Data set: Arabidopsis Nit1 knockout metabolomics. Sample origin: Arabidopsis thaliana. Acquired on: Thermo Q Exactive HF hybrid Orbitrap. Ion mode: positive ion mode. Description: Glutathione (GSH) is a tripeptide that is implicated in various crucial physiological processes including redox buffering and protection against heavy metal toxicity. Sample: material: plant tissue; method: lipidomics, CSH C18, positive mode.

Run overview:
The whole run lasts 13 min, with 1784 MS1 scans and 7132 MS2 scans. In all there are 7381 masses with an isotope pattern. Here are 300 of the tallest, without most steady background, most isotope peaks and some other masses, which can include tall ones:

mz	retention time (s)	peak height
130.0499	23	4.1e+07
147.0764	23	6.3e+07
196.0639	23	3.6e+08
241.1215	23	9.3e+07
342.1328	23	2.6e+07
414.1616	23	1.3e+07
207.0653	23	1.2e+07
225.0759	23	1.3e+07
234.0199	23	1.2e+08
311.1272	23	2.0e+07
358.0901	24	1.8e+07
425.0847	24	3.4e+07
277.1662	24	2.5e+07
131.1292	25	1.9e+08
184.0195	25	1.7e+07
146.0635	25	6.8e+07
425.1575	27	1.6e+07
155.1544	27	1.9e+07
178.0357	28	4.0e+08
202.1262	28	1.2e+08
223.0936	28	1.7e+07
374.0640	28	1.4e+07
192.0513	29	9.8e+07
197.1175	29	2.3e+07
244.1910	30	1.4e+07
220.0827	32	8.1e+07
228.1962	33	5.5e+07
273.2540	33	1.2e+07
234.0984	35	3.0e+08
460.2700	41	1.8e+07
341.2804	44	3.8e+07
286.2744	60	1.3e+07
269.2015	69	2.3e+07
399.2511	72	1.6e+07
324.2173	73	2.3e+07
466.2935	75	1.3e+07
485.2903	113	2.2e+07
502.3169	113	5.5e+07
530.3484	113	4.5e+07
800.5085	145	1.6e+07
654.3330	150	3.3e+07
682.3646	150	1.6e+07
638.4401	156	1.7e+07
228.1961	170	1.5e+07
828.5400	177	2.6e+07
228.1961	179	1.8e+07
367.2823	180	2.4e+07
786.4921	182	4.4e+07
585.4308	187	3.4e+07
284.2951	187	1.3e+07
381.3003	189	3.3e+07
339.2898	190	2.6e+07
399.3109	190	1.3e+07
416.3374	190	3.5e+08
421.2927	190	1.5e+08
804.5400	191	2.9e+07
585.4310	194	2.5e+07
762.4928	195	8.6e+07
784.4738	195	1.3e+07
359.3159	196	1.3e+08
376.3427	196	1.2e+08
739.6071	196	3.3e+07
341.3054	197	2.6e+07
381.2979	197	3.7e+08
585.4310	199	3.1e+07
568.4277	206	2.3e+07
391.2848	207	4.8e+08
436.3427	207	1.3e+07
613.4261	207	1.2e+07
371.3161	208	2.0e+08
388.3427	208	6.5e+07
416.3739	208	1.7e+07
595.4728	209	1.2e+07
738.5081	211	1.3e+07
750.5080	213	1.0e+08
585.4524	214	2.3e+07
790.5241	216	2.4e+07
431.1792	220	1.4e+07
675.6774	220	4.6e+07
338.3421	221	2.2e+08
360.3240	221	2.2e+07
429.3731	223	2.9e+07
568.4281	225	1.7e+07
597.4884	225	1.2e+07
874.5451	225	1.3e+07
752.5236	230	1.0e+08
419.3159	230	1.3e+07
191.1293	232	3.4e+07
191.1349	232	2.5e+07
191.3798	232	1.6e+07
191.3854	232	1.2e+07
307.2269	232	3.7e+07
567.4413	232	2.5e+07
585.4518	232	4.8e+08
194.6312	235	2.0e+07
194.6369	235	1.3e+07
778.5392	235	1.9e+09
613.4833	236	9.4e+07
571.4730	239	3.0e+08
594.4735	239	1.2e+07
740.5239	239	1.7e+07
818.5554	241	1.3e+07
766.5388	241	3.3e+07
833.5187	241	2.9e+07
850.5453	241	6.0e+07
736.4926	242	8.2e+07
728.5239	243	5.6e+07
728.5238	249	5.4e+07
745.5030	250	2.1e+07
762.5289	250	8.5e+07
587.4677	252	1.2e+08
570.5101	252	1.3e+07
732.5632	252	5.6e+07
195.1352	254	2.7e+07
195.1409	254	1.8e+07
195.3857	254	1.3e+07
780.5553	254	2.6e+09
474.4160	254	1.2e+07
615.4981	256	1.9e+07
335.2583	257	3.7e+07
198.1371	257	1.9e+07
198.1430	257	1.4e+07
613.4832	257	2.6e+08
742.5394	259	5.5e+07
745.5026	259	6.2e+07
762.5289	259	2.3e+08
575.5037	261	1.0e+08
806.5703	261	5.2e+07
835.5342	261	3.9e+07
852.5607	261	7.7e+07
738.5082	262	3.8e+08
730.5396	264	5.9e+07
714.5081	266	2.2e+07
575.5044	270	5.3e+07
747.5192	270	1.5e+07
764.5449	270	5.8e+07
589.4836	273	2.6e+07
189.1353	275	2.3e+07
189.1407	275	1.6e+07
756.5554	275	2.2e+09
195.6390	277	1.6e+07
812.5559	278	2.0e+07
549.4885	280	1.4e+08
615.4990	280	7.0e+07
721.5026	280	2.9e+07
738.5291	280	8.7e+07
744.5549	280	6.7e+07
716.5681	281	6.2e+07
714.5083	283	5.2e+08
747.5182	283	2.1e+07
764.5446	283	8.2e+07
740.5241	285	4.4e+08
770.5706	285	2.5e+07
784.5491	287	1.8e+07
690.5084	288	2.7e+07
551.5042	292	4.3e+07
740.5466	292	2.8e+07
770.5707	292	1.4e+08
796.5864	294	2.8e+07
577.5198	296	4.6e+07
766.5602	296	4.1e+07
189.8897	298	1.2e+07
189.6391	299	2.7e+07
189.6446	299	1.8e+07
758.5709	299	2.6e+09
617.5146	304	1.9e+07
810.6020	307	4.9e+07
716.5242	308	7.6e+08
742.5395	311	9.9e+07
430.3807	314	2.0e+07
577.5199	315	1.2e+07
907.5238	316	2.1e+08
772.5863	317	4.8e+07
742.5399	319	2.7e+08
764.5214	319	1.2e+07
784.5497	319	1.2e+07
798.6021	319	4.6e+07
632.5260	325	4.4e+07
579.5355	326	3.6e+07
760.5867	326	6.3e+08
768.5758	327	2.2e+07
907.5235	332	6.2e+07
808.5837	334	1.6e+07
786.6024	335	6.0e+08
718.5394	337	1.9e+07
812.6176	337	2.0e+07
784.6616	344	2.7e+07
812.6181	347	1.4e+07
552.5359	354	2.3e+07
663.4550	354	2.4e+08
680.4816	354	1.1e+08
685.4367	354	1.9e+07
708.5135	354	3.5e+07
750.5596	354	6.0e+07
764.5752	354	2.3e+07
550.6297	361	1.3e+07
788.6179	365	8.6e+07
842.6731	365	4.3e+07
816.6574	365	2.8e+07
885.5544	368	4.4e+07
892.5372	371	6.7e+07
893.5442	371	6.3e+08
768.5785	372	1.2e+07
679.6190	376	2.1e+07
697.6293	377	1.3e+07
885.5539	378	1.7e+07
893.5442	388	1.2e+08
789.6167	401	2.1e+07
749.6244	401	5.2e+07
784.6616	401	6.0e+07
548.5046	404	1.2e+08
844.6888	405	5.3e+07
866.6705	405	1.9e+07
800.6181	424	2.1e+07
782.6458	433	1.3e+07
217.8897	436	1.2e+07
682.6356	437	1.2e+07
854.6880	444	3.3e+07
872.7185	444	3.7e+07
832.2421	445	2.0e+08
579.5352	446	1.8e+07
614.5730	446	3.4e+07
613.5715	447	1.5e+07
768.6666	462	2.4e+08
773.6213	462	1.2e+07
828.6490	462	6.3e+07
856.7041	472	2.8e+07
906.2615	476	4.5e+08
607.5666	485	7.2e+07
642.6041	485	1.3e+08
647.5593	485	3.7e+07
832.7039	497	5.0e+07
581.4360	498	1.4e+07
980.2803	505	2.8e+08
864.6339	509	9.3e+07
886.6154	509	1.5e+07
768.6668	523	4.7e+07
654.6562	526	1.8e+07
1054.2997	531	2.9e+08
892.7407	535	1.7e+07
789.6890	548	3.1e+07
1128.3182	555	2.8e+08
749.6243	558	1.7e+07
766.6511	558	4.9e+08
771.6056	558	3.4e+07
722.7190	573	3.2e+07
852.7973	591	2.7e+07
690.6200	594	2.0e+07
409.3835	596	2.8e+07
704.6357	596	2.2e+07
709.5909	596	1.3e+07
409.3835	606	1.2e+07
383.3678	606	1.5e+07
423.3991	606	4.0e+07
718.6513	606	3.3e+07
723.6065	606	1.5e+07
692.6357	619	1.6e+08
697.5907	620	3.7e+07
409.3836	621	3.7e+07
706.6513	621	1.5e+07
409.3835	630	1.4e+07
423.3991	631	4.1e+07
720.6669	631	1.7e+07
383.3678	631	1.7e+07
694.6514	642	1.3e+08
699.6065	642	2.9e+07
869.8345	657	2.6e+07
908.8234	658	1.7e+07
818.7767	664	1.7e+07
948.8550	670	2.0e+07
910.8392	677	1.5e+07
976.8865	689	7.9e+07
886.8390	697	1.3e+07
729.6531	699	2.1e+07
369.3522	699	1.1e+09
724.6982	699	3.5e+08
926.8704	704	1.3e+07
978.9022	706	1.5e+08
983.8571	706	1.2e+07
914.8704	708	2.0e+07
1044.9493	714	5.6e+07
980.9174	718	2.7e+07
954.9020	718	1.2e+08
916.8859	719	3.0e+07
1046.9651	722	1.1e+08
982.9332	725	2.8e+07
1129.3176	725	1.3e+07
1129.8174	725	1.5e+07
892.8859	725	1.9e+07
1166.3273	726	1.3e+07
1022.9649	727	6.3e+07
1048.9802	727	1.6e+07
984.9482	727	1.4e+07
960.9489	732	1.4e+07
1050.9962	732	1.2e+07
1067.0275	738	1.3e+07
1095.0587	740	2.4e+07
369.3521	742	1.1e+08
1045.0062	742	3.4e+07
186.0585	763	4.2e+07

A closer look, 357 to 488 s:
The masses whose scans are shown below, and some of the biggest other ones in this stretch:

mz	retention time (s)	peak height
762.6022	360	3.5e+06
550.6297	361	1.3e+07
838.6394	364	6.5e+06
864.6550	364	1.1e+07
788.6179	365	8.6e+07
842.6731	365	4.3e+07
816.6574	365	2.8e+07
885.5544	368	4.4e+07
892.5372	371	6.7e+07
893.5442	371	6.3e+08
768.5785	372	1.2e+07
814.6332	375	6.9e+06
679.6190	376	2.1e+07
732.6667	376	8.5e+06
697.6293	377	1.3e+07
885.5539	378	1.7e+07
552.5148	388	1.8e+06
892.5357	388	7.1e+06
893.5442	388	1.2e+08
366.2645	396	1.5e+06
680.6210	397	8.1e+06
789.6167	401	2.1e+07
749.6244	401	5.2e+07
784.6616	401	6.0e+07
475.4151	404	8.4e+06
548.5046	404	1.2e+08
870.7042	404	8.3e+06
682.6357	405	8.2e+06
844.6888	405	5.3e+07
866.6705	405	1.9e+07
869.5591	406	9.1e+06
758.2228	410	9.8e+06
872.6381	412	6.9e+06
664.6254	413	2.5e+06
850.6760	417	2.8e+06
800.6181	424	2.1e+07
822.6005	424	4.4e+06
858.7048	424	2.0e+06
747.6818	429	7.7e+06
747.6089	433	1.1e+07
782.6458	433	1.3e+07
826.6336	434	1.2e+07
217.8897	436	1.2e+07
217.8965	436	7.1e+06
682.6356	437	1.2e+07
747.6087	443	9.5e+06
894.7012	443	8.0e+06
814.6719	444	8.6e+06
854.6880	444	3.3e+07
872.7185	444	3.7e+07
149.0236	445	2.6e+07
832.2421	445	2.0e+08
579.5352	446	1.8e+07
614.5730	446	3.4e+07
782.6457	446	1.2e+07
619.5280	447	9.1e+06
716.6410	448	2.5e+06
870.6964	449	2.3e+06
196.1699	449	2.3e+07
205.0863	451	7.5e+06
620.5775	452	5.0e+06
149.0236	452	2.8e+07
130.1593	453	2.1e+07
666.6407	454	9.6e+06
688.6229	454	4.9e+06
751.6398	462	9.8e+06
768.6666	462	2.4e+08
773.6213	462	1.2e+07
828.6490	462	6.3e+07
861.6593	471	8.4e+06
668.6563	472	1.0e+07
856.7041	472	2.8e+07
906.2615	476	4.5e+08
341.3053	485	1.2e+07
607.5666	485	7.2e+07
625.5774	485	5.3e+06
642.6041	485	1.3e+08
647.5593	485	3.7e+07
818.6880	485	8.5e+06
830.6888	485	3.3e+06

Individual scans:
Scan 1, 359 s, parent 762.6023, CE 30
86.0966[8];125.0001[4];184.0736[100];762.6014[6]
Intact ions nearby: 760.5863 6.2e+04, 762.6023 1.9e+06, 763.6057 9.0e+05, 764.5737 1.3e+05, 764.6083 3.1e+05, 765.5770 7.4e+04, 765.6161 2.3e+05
[M+H]+ of PC 34:0, C42H84NO8P.
Peaks: 86.0966: C5H12N+ | 125.0001: C2H6O4P+ | 184.0736: C5H15NO4P+ | 762.6014: C42H85NO8P+ precursor

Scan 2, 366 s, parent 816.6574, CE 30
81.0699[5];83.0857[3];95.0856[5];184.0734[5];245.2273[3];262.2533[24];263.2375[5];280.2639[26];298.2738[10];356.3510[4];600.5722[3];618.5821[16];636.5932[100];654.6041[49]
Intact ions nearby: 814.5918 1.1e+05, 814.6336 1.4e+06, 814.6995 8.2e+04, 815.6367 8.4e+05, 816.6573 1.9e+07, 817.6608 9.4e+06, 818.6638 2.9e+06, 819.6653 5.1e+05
Tentatively the lipid HexCer 40:1;O4 (C46H89NO10, [M+H]+).
Peaks: 81.0699: C6H9+ | 95.0856: C7H11+ | 262.2533: C18H32N+ | 263.2375: C18H31O+ | 280.2639: C18H34NO+ | 298.2738: C18H36NO2+ | 618.5821: C40H76NO3+ | 636.5932: C40H78NO4+ | 654.6041: C40H80NO5+

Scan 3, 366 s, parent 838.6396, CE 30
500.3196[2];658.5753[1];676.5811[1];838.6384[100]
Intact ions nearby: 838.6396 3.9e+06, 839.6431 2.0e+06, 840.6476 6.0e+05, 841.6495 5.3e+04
Appears at about the same time as scan 2, and the two masses fit one molecule, C46H89NO10, as [M+H]+ there and [M+Na]+ here. That would make the ion C46H89NNaO10+.
Peaks: 500.3196: C24H47NNaO8+ | 658.5753: C40H77NNaO4+ | 838.6384: C46H89NNaO10+ precursor

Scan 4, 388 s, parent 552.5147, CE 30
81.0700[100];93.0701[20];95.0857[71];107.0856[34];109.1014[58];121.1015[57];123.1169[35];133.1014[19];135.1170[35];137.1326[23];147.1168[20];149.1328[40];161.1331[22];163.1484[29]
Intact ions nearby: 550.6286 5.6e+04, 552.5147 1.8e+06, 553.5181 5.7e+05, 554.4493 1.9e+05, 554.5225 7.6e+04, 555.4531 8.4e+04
The ion is C38H66NO+.
Peaks: 81.0700: C6H9+ | 93.0701: C7H9+ | 95.0857: C7H11+ | 107.0856: C8H11+ | 109.1014: C8H13+ | 121.1015: C9H13+ | 123.1169: C9H15+ | 133.1014: C10H13+ | 135.1170: C10H15+ | 137.1326: C10H17+ | 147.1168: C11H15+ | 149.1328: C11H17+ | 161.1331: C12H17+ | 163.1484: C12H19+

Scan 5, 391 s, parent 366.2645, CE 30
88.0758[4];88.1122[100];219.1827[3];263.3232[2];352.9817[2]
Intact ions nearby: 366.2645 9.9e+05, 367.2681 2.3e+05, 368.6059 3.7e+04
Best ion formula, uncertain: C21H36NO4+.
Peaks: 88.0758: C4H10NO+ | 88.1122: C5H14N+

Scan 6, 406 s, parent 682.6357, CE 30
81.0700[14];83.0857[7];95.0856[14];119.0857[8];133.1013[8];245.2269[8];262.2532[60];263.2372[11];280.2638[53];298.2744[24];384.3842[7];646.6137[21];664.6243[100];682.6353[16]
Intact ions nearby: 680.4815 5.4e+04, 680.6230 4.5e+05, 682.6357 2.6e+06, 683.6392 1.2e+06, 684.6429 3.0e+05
The ion is C42H84NO5+.
Peaks: 81.0700: C6H9+ | 83.0857: C6H11+ | 95.0856: C7H11+ | 119.0857: C9H11+ | 133.1013: C10H13+ | 245.2269: C18H29+ | 262.2532: C18H32N+ | 263.2372: C18H31O+ | 280.2638: C18H34NO+ | 298.2744: C18H36NO2+ | 384.3842: C24H50NO2+ | 646.6137: C42H80NO3+ (2 H2O lost) | 664.6243: C42H82NO4+ (H2O lost) | 682.6353: C42H84NO5+ precursor

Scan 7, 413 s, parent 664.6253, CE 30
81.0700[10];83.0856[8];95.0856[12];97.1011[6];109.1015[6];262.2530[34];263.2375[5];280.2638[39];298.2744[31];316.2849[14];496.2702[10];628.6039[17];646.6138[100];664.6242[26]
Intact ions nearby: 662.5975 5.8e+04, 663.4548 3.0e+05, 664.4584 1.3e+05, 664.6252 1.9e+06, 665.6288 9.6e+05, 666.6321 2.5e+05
The ion is C42H82NO4+. Likely class: Sphingolipids.
Peaks: 81.0700: C6H9+ | 83.0856: C6H11+ | 95.0856: C7H11+ | 97.1011: C7H13+ | 109.1015: C8H13+ | 262.2530: C18H32N+ | 263.2375: C18H31O+ | 280.2638: C18H34NO+ | 298.2744: C18H36NO2+ | 316.2849: C18H38NO3+ | 628.6039: C42H78NO2+ (2 H2O lost) | 646.6138: C42H80NO3+ (H2O lost) | 664.6242: C42H82NO4+ precursor

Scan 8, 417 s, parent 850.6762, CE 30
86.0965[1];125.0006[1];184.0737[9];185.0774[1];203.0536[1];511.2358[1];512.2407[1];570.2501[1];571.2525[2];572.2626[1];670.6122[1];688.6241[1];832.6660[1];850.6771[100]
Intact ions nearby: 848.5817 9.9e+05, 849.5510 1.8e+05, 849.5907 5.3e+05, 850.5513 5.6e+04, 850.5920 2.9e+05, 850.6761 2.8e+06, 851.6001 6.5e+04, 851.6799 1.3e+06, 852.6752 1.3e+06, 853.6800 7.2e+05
Mass differences fit C6H12O6 to 670.6122. Small ions: 86.0965 C5H12N+.

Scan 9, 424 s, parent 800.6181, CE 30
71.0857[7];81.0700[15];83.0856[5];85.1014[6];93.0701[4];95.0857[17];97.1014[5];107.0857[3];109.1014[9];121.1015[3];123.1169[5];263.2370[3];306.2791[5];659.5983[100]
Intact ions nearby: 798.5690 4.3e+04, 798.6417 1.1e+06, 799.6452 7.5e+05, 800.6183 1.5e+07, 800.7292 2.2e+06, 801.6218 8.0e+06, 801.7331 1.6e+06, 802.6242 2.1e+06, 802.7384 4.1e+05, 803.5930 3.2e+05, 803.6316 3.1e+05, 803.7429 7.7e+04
[M+H]+ of PE 40:2, C45H86NO8P (rule-based lipid annotation).
Peaks: 71.0857: C5H11+ | 81.0700: C6H9+ | 83.0856: C6H11+ | 85.1014: C6H13+ | 95.0857: C7H11+ | 97.1014: C7H13+ | 109.1014: C8H13+ | 123.1169: C9H15+ | 306.2791: C20H36NO+ | 659.5983: C43H79O4+

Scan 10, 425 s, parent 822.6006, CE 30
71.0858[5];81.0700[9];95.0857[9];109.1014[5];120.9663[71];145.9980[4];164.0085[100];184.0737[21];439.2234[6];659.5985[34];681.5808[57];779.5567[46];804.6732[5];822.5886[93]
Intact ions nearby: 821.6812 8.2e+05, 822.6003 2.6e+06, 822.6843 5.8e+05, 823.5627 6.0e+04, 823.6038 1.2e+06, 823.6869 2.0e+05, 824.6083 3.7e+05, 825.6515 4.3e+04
Appears at about the same time as scan 9, and the two masses fit one molecule, C45H86NO8P, as [M+H]+ there and [M+Na]+ here. The ion is then C45H86NNaO8P+.
Peaks: 71.0858: C5H11+ | 81.0700: C6H9+ | 95.0857: C7H11+ | 109.1014: C8H13+ | 145.9980: C2H6NNaO3P+ | 164.0085: C2H8NNaO4P+ | 439.2234: C21H37NaO6P+ | 659.5985: C43H79O4+ | 779.5567: C43H81NaO8P+ (C2H5N lost)

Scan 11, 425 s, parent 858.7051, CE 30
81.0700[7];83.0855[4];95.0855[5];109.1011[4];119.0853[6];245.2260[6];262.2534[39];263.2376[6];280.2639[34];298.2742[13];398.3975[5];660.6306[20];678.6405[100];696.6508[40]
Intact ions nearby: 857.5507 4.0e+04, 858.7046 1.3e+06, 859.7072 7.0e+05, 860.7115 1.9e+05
Ion C49H96NO10+, likely [M+H]+ of C49H95NO10; structure open.
Peaks: 81.0700: C6H9+ | 83.0855: C6H11+ | 95.0855: C7H11+ | 109.1011: C8H13+ | 119.0853: C9H11+ | 245.2260: C18H29+ | 262.2534: C18H32N+ | 263.2376: C18H31O+ | 280.2639: C18H34NO+ | 298.2742: C18H36NO2+ | 660.6306: C43H82NO3+ | 678.6405: C43H84NO4+ | 696.6508: C43H86NO5+

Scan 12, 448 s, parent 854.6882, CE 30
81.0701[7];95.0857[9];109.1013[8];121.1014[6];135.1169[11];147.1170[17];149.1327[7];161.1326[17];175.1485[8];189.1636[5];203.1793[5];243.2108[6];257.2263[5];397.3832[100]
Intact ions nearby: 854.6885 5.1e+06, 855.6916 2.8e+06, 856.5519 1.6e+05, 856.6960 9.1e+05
C53H88O7, [M+NH4]+: *OCC1OC(OC2CCC3(C)C(=CCC4C3CCC3(C)C(C(C)CCC(CC)C(C)C)CCC43)C2)C(O)C(O)C1O with * = one 18:3 acyl chain or an isomer (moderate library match).
Peaks: 109.1013: C8H13+ | 121.1014: C9H13+ | 135.1169: C10H15+ | 147.1170: C11H15+ | 149.1327: C11H17+ | 161.1326: C12H17+ | 175.1485: C13H19+ | 189.1636: C14H21+ | 203.1793: C15H23+ | 243.2108: C18H27+ | 257.2263: C19H29+ | 397.3832: C29H49+

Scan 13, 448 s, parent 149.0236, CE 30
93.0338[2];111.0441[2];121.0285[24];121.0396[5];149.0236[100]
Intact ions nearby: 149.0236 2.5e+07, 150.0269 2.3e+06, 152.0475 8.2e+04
The ion is C8H5O3+.
Peaks: 93.0338: C6H5O+ (C2O2 lost) | 121.0285: C7H5O2+ (CO lost) | 149.0236: C8H5O3+ precursor

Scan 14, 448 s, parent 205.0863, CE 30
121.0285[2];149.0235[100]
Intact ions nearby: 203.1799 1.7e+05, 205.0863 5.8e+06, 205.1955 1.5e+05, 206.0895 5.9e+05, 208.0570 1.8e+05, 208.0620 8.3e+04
The ion is C12H13O3+. May be an in-source fragment.
Peaks: 149.0235: C8H5O3+ (C4H8 lost)

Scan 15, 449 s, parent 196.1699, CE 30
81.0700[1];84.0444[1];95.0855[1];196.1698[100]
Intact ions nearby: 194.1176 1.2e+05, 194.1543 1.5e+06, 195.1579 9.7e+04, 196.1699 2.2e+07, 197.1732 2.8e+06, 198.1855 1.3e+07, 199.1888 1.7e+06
The ion is C12H22NO+.
Peaks: 81.0700: C6H9+ | 84.0444: C4H6NO+ | 95.0855: C7H11+ | 196.1698: C12H22NO+ precursor

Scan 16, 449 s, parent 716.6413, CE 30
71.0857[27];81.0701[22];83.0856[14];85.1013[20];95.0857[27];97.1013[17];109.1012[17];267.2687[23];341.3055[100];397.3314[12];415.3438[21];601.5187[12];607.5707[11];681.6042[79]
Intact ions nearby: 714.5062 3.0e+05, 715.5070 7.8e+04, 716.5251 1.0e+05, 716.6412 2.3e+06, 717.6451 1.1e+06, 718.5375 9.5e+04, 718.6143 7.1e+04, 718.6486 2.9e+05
Best ion formula, uncertain: C42H86NO7+.
Peaks: 71.0857: C5H11+ | 81.0701: C6H9+ | 83.0856: C6H11+ | 85.1013: C6H13+ | 95.0857: C7H11+ | 97.1013: C7H13+ | 109.1012: C8H13+ | 267.2687: C18H35O+ | 341.3055: C21H41O3+ | 681.6042: C42H81O6+ (H2O + NH3 lost)

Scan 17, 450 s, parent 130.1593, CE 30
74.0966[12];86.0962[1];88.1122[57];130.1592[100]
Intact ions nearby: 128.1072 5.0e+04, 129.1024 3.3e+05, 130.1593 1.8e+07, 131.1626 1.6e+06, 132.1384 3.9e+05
The ion is C8H20N+.
Peaks: 74.0966: C4H12N+ (C4H8 lost) | 88.1122: C5H14N+ (C3H6 lost) | 130.1592: C8H20N+ precursor

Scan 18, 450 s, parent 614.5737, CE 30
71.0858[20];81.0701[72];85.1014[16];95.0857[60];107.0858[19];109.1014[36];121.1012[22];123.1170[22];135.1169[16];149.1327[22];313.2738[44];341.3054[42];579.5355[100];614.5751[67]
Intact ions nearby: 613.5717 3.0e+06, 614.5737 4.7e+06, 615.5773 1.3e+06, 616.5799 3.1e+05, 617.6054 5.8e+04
diacylglycerol; DG 16:0_18:0; C37H72O5; [M+NH4]+. The spectrum gives chain length, not branching or attachment site.
Peaks: 71.0858: C5H11+ | 81.0701: C6H9+ | 85.1014: C6H13+ | 95.0857: C7H11+ | 107.0858: C8H11+ | 109.1014: C8H13+ | 121.1012: C9H13+ | 123.1170: C9H15+ | 135.1169: C10H15+ | 149.1327: C11H17+ | 313.2738: C19H37O3+ | 341.3054: C21H41O3+ | 579.5355: C37H71O4+ (H2O + NH3 lost) | 614.5751: C37H76NO5+ precursor

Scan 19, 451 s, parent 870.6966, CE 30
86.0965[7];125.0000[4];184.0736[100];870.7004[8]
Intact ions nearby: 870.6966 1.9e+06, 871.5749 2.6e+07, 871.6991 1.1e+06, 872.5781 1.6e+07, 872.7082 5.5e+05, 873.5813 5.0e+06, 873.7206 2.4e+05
Ion C50H97NO8P+, likely [M+H]+ of C50H96NO8P; structure open. Likely class: Glycerophospholipids.
Peaks: 86.0965: C5H12N+ | 184.0736: C5H15NO4P+ | 870.7004: C50H97NO8P+ precursor

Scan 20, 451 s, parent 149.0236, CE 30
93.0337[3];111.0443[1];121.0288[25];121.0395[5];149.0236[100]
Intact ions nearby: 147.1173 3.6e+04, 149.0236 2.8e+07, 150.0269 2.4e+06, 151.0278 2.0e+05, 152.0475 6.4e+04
The ion is C8H5O3+.
Peaks: 93.0337: C6H5O+ (C2O2 lost) | 121.0288: C7H5O2+ (CO lost) | 149.0236: C8H5O3+ precursor

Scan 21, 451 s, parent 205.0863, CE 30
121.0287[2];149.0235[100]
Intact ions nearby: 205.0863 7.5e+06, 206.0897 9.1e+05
The ion is C12H13O3+. May be an in-source fragment.
Peaks: 149.0235: C8H5O3+ (C4H8 lost)

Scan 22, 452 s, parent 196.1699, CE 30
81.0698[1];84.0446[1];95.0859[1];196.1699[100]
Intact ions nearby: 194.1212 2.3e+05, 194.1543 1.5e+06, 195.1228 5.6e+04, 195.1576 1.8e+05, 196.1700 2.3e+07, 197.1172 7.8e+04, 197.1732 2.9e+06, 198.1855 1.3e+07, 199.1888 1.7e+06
The ion is C12H22NO+.
Peaks: 81.0698: C6H9+ | 84.0446: C4H6NO+ | 95.0859: C7H11+ | 196.1699: C12H22NO+ precursor

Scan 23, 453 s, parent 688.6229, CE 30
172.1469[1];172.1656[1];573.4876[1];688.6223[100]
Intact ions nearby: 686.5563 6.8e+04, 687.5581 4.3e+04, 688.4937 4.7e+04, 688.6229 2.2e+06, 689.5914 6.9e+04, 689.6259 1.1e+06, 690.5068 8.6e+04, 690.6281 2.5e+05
[M+Na]+ of Cer 42:1;O3, C42H83NO4. Another ion of the same compound would help confirm this.
Peaks: 573.4876: C35H66NaO4+ | 688.6223: C42H83NNaO4+ precursor

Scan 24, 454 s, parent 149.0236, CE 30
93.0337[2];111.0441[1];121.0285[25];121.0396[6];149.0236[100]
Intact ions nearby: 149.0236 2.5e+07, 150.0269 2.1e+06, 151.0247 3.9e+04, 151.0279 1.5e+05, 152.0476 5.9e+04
The ion is C8H5O3+.
Peaks: 93.0337: C6H5O+ (C2O2 lost) | 121.0285: C7H5O2+ (CO lost) | 149.0236: C8H5O3+ precursor

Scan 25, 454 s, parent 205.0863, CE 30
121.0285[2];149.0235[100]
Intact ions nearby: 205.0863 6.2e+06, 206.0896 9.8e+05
The ion is C12H13O3+. May be an in-source fragment.
Peaks: 149.0235: C8H5O3+ (C4H8 lost)

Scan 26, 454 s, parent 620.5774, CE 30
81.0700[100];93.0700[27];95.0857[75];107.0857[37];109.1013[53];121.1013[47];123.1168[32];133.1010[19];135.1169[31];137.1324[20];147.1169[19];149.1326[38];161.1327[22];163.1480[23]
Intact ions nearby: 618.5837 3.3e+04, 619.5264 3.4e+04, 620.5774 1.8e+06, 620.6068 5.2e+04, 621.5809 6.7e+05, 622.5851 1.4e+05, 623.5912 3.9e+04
Best ion formula, uncertain: C43H74NO+.
Peaks: 81.0700: C6H9+ | 93.0700: C7H9+ | 95.0857: C7H11+ | 107.0857: C8H11+ | 109.1013: C8H13+ | 121.1013: C9H13+ | 123.1168: C9H15+ | 133.1010: C10H13+ | 135.1169: C10H15+ | 137.1324: C10H17+ | 147.1169: C11H15+ | 149.1326: C11H17+ | 161.1327: C12H17+ | 163.1480: C12H19+

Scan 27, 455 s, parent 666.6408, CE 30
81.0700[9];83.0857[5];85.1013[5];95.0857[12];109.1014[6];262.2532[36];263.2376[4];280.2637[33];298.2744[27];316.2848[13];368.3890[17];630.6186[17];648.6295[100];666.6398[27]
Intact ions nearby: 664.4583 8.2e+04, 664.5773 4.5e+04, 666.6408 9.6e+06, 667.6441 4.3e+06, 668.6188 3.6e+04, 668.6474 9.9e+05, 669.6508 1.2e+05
Elutes with scan 23, and together they fit one molecule, C42H83NO4, as [M+Na]+ there and [M+H]+ here. So this ion is probably C42H84NO4+.
Peaks: 81.0700: C6H9+ | 83.0857: C6H11+ | 85.1013: C6H13+ | 95.0857: C7H11+ | 109.1014: C8H13+ | 262.2532: C18H32N+ | 263.2376: C18H31O+ | 280.2637: C18H34NO+ | 298.2744: C18H36NO2+ | 316.2848: C18H38NO3+ | 368.3890: C24H50NO+ | 630.6186: C42H80NO2+ (2 H2O lost) | 648.6295: C42H82NO3+ (H2O lost) | 666.6398: C42H84NO4+ precursor

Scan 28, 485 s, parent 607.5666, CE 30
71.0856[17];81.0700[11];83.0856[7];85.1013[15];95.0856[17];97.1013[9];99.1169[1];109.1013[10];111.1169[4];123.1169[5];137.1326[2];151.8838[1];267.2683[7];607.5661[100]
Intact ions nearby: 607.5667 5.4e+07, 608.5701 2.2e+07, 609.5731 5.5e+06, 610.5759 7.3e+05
The ion is C39H75O4+.
Peaks: 71.0856: C5H11+ | 81.0700: C6H9+ | 83.0856: C6H11+ | 85.1013: C6H13+ | 95.0856: C7H11+ | 97.1013: C7H13+ | 99.1169: C7H15+ | 109.1013: C8H13+ | 111.1169: C8H15+ | 123.1169: C9H15+ | 137.1326: C10H17+ | 267.2683: C18H35O+ | 607.5661: C39H75O4+ precursor

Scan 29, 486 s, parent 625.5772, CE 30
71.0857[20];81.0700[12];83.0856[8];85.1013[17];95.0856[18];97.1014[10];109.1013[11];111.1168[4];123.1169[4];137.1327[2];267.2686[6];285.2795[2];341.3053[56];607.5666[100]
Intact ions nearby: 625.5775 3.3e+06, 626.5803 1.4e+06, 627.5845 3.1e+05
Tentative: DG 18:0_18:0 (C39H76O5, [M+H]+).
Peaks: 71.0857: C5H11+ | 81.0700: C6H9+ | 83.0856: C6H11+ | 85.1013: C6H13+ | 95.0856: C7H11+ | 97.1014: C7H13+ | 109.1013: C8H13+ | 111.1168: C8H15+ | 123.1169: C9H15+ | 137.1327: C10H17+ | 267.2686: C18H35O+ | 607.5666: C39H75O4+ (H2O lost)

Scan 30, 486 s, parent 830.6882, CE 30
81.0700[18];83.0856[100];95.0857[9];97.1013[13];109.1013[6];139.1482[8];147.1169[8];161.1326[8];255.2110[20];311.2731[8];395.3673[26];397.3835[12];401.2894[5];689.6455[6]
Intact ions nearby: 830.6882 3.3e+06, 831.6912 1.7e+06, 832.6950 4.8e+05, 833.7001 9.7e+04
16:0-Glc-Stigmasterol, CCCCCCCCCCCCCCCC(=O)OCC1OC(OC2CCC3(C)C(=CCC4C3CCC3(C)C(C(C)C=CC(CC)C(C)C)CCC43)C2)C(O)C(O)C1O or a close isomer (C51H88O7, [M+NH4]+).
Peaks: 81.0700: C6H9+ | 83.0856: C6H11+ | 95.0857: C7H11+ | 97.1013: C7H13+ | 109.1013: C8H13+ | 139.1482: C10H19+ | 147.1169: C11H15+ | 161.1326: C12H17+ | 255.2110: C19H27+ | 311.2731: C23H35+ | 395.3673: C29H47+ | 397.3835: C29H49+ | 401.2894: C22H41O6+ | 689.6455: C45H85O4+
Chance of each structure for C51H88O7 [M+NH4]+: 0.49 16:0-Glc-Stigmasterol, CCCCCCCCCCCCCCCC(=O)OCC1OC(OC2CCC3(C)C(=CCC4C3CCC3(C)C(C(C)C=CC(CC)C(C)C)CCC43)C2)C(O)C(O)C1O | 0.07 CCCCCCCCCCCCCCCCC(=O)OCC1OC(OC2CCC3(C)C(=CCC4C3CCC3(C)C(C(C)C=CC(C)C(C)C)CCC43)C2)C(O)C(O)C1O | 0.44 other

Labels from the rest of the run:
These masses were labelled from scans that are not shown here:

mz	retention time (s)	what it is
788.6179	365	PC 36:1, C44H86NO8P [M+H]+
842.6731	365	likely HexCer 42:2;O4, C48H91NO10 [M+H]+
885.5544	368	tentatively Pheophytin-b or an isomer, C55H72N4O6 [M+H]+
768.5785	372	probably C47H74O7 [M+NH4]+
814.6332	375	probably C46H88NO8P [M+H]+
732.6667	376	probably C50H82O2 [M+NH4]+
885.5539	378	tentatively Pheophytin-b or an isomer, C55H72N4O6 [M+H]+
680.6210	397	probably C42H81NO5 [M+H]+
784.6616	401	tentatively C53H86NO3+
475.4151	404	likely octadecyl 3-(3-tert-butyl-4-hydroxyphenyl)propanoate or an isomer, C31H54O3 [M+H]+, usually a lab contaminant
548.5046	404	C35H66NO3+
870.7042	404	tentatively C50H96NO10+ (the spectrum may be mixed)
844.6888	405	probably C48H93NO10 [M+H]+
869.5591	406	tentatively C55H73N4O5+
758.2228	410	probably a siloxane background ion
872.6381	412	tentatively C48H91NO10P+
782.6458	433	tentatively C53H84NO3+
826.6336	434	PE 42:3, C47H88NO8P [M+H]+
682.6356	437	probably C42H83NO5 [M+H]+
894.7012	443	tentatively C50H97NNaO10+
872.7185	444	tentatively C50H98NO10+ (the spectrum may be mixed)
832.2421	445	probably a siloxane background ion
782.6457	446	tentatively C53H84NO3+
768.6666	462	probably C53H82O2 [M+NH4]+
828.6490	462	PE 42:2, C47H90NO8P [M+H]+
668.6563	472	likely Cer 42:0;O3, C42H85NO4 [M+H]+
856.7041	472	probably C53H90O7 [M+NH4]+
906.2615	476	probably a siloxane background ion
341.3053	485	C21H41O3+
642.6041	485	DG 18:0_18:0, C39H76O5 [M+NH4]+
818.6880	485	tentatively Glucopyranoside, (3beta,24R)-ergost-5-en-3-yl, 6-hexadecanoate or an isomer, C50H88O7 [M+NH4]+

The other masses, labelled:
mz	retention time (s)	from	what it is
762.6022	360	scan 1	PC 34:0, C42H84NO8P [M+H]+
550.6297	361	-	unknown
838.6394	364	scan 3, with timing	probably [M+Na]+ of the molecule that gives 816.6574 (tentatively HexCer 40:1;O4)
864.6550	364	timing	probably [M+Na]+ of the molecule that gives 842.6731 (likely HexCer 42:2;O4)
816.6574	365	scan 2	tentatively HexCer 40:1;O4, C46H89NO10 [M+H]+
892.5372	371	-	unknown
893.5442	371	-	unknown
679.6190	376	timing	probably [M+H-2H2O]+ of the molecule that gives 732.6667 (C50H82O2)
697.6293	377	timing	probably [M+H-H2O]+ of the molecule that gives 732.6667 (C50H82O2)
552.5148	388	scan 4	C38H66NO+
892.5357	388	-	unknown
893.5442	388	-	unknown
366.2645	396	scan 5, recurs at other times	tentatively C21H36NO4+ (perhaps background, or a peak's tail)
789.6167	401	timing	probably [M+Na]+ of the molecule that gives 784.6616 (tentatively C53H82O3)
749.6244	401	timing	probably [M+H-H2O]+ of the molecule that gives 784.6616 (tentatively C53H82O3)
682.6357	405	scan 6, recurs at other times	C42H84NO5+ (perhaps background, or a peak's tail)
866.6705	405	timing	probably [M+Na]+ of the molecule that gives 844.6888 (C48H93NO10)
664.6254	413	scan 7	C42H82NO4+
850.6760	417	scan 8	unknown
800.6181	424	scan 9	PE 40:2, C45H86NO8P [M+H]+
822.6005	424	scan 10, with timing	probably [M+Na]+ of the molecule that gives 800.6181 (PE 40:2)
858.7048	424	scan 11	probably C49H95NO10 [M+H]+
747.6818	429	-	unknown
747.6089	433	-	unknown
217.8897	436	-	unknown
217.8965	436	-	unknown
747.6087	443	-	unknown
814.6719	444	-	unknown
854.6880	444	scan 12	probably C53H88O7 [M+NH4]+
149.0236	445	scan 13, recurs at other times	C8H5O3+ (perhaps background, or a peak's tail)
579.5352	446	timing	probably [M+H-H2O]+ of the molecule that gives 614.5730 (DG 16:0_18:0)
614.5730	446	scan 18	DG 16:0_18:0, C37H72O5 [M+NH4]+
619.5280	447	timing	probably [M+Na]+ of the molecule that gives 614.5730 (DG 16:0_18:0)
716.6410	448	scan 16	tentatively C42H86NO7+
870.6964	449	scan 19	probably C50H96NO8P [M+H]+
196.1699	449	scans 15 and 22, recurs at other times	C12H22NO+ (perhaps background, or a peak's tail)
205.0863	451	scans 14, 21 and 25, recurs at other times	C12H13O3+ (perhaps background, or a peak's tail)
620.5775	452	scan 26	tentatively C43H74NO+
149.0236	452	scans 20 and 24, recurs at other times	C8H5O3+ (perhaps background, or a peak's tail)
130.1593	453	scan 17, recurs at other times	C8H20N+ (perhaps background, or a peak's tail)
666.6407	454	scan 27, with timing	probably [M+H]+ of the molecule that gives 688.6229 (likely Cer 42:1;O3)
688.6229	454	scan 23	likely Cer 42:1;O3, C42H83NO4 [M+Na]+
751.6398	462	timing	probably [M+H]+ of the molecule that gives 768.6666 (C53H82O2)
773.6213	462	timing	probably [M+Na]+ of the molecule that gives 768.6666 (C53H82O2)
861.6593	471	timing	probably [M+Na]+ of the molecule that gives 856.7041 (C53H90O7)
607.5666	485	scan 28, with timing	probably [M+H-H2O]+ of the molecule that gives 642.6041 (DG 18:0_18:0)
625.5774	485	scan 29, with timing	probably [M+H]+ of the molecule that gives 642.6041 (DG 18:0_18:0)
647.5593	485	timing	probably [M+Na]+ of the molecule that gives 642.6041 (DG 18:0_18:0)
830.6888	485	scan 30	16:0-Glc-Stigmasterol or an isomer, C51H88O7 [M+NH4]+

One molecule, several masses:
- At 365 s, 2 masses probably come from one molecule, likely HexCer 42:2;O4 (C48H91NO10): 842.6731 [M+H]+ and 864.6550 [M+Na]+.
- At 365 s, 2 masses probably come from one molecule, tentatively HexCer 40:1;O4 (C46H89NO10): 816.6574 [M+H]+ and 838.6394 [M+Na]+.
- At 376 s, 3 masses probably come from one molecule, C50H82O2: 732.6667 [M+NH4]+, 697.6293 [M+H-H2O]+ and 679.6190 [M+H-2H2O]+.
- At 401 s, 3 masses probably come from one molecule, C53H82O3: 784.6616 [M+NH4]+, 789.6167 [M+Na]+ and 749.6244 [M+H-H2O]+.
- At 405 s, 2 masses probably come from one molecule, C48H93NO10: 844.6888 [M+H]+ and 866.6705 [M+Na]+.
- At 424 s, 2 masses probably come from one molecule, PE 40:2 (C45H86NO8P): 800.6181 [M+H]+ and 822.6005 [M+Na]+.
- At 446 s, 3 masses probably come from one molecule, DG 16:0_18:0 (C37H72O5): 614.5730 [M+NH4]+, 619.5280 [M+Na]+ and 579.5352 [M+H-H2O]+.
- At 454 s, 2 masses probably come from one molecule, likely Cer 42:1;O3 (C42H83NO4): 688.6229 [M+Na]+ and 666.6407 [M+H]+.
- At 462 s, 3 masses probably come from one molecule, C53H82O2: 768.6666 [M+NH4]+, 751.6398 [M+H]+ and 773.6213 [M+Na]+.
- At 472 s, 2 masses probably come from one molecule, C53H90O7: 856.7041 [M+NH4]+ and 861.6593 [M+Na]+.
- At 485 s, 4 masses probably come from one molecule, DG 18:0_18:0 (C39H76O5): 642.6041 [M+NH4]+, 625.5774 [M+H]+, 647.5593 [M+Na]+ and 607.5666 [M+H-H2O]+.